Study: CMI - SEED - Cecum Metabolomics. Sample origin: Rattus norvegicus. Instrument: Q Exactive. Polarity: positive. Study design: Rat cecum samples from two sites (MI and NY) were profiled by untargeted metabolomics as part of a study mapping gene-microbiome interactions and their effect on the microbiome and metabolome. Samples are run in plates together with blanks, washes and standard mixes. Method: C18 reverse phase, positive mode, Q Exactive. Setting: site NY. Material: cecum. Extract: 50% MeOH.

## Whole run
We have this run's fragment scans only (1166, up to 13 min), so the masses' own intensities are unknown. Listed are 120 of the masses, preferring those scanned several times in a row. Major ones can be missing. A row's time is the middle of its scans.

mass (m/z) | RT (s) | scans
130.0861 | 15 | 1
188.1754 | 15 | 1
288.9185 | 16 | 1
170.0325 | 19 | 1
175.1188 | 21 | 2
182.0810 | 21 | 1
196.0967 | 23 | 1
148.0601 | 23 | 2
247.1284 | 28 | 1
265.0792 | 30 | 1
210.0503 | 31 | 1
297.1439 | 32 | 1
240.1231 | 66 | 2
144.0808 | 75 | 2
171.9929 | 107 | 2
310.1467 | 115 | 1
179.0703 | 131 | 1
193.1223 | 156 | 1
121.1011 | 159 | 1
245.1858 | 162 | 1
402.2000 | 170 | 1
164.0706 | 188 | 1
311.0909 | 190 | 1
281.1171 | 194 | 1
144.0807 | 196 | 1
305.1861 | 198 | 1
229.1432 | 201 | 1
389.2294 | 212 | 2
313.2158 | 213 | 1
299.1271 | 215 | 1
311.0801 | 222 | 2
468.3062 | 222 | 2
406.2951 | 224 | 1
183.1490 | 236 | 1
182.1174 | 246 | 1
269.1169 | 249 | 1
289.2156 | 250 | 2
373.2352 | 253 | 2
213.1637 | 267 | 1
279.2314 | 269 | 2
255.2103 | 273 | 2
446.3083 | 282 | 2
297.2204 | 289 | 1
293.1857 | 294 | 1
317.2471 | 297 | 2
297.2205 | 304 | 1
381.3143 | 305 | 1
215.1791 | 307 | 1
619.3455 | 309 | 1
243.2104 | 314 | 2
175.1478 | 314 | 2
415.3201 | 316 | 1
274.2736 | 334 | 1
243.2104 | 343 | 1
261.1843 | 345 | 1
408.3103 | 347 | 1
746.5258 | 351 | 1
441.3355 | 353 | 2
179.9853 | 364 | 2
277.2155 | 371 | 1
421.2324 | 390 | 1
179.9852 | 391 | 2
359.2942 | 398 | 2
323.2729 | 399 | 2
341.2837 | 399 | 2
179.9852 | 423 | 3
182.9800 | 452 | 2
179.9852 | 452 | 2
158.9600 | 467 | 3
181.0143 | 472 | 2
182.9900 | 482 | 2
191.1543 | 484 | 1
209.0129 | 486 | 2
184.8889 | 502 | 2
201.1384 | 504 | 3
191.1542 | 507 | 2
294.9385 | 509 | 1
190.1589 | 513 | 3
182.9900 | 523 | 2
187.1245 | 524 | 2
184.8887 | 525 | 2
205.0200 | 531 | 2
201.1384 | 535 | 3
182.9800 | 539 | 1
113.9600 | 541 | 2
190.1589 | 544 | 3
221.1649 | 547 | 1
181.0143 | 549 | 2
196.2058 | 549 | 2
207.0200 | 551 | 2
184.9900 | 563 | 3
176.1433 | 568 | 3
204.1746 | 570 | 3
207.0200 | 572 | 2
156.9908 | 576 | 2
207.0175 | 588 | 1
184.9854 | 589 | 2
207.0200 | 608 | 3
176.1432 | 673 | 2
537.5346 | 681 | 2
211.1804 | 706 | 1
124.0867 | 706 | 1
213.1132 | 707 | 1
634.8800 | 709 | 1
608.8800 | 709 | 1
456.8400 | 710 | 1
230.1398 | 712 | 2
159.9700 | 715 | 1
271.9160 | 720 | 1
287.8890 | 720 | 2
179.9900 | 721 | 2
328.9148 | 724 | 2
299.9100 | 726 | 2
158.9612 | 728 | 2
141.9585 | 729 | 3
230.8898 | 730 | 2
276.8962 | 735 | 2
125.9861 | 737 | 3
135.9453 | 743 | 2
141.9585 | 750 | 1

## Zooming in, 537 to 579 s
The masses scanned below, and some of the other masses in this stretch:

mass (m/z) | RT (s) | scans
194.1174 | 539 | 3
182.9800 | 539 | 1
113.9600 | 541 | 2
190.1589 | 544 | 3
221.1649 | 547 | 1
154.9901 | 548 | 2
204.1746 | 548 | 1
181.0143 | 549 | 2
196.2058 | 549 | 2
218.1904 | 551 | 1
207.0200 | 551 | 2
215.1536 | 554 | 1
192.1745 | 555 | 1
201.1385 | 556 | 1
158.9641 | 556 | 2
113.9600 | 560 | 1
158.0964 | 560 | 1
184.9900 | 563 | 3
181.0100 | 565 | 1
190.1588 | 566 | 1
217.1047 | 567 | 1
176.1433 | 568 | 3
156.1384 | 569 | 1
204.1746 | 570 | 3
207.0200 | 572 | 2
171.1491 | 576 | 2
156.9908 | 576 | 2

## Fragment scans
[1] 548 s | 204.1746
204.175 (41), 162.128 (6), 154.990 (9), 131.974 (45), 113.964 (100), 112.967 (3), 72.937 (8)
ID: Best ion formula, uncertain: C14H22N+. The call may need more than this one scan. Much of the strong signal is not assigned to this ion.

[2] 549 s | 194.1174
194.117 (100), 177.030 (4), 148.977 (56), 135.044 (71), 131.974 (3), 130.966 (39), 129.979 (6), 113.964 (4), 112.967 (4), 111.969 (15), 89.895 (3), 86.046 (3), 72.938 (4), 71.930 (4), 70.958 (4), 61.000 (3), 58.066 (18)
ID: C11H16NO2+; most likely C11H16NO2 as [M]+. No structure assigned.

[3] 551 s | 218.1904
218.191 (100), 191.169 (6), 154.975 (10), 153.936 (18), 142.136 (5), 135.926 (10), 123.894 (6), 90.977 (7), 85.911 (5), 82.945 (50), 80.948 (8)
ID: Likely inorganic or metal-containing ion. A better scan would help confirm this. Confidence 0.78.

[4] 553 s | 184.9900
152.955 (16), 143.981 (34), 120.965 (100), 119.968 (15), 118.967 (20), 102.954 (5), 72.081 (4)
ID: Likely inorganic or metal-containing ion. Confidence 0.80.

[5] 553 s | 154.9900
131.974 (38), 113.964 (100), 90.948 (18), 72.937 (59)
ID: Likely inorganic or metal-containing ion. Confidence 0.80.

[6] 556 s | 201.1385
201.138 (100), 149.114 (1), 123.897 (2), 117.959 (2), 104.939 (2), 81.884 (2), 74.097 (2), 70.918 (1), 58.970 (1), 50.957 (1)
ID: Best ion formula, uncertain: C13H17N2+. A better scan would help confirm this.

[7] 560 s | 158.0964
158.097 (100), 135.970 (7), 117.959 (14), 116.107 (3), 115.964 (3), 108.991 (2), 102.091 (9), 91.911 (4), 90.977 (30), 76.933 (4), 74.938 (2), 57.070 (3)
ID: Likely inorganic or metal-containing ion. A better scan would help confirm this. Confidence 0.78.

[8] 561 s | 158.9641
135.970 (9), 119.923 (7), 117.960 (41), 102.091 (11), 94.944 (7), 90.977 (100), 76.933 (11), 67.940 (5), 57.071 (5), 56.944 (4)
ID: Likely salt cluster ion. Confidence 0.80.

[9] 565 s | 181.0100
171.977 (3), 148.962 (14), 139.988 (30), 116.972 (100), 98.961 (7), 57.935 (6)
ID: Likely inorganic or metal-containing ion. Confidence 0.80.

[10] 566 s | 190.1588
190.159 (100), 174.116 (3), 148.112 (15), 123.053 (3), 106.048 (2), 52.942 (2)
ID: C13H20N+; most likely C13H19N as [M+H]+. No structure assigned. Confidence 0.75.
Peaks:
  190.159 C13H20N+ precursor
  148.112 C10H14N+ loss of C3H6

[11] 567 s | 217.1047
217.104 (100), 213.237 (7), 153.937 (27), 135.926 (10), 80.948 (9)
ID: Likely inorganic or metal-containing ion. A better scan would help confirm this. Confidence 0.78.

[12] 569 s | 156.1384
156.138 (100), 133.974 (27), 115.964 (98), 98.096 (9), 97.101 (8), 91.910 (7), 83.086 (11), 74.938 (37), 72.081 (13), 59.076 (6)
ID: C9H18NO+; most likely C9H17NO as [M+H]+. No structure assigned.

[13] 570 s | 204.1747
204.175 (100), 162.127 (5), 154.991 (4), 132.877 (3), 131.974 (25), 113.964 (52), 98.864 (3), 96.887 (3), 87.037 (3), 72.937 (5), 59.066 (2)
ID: Best ion formula, uncertain: C14H22N+. A better scan would help confirm this.

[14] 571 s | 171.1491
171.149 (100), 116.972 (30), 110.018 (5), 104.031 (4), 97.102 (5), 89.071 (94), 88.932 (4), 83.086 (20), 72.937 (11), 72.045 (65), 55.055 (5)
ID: Tentatively 3-Cyclohexyl-1,1-dimethylurea, CN(C)C(=O)NC1CCCCC1 (C9H18N2O, [M+H]+). Confidence 0.58.
Structure candidates for C9H18N2O [M+H]+, most likely first:
  3-Cyclohexyl-1,1-dimethylurea, CN(C)C(=O)NC1CCCCC1 0.58
  none of these 0.42
Peaks:
  171.149 C9H19N2O+ precursor
  97.102 C7H13+ loss of C2H6N2O
  89.071 C3H9N2O+ loss of C6H10
  83.086 C6H11+ loss of C3H8N2O
  72.045 C3H6NO+ loss of C6H13N
  55.055 C4H7+

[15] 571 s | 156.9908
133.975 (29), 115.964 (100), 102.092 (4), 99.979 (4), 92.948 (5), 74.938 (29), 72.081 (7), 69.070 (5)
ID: Likely inorganic or metal-containing ion. Confidence 0.80.

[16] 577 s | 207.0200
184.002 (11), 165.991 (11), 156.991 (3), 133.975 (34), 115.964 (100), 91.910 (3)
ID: Likely inorganic or metal-containing ion. A better scan would help confirm this. Confidence 0.78.

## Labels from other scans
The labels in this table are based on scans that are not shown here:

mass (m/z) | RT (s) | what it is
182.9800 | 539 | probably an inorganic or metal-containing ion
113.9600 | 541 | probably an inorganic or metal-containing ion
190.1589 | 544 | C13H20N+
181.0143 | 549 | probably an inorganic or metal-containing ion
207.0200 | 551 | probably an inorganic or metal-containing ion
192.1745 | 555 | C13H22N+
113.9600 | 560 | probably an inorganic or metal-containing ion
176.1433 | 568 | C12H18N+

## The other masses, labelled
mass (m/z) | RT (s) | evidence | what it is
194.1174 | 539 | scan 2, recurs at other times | probably C11H16NO2 [M]+ (perhaps background, or a peak's tail)
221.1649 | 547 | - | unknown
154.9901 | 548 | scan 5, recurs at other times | probably an inorganic or metal-containing ion (perhaps background, or a peak's tail)
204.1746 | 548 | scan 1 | tentatively C14H22N+ (the spectrum may be mixed)
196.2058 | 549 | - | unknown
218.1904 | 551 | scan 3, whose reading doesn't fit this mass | unknown
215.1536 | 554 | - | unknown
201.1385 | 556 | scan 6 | tentatively C13H17N2+
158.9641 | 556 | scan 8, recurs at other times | probably a salt cluster ion (perhaps background, or a peak's tail)
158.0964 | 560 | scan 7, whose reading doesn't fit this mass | unknown
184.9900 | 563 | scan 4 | probably an inorganic or metal-containing ion
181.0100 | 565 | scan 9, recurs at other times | probably an inorganic or metal-containing ion (perhaps background, or a peak's tail)
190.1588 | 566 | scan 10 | probably C13H19N [M+H]+
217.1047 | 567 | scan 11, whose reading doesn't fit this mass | unknown
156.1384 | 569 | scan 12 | probably C9H17NO [M+H]+
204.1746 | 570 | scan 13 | tentatively C14H22N+
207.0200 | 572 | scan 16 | probably an inorganic or metal-containing ion
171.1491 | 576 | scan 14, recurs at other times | tentatively 3-Cyclohexyl-1,1-dimethylurea, C9H18N2O [M+H]+ (perhaps background, or a peak's tail)
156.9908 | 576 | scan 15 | probably an inorganic or metal-containing ion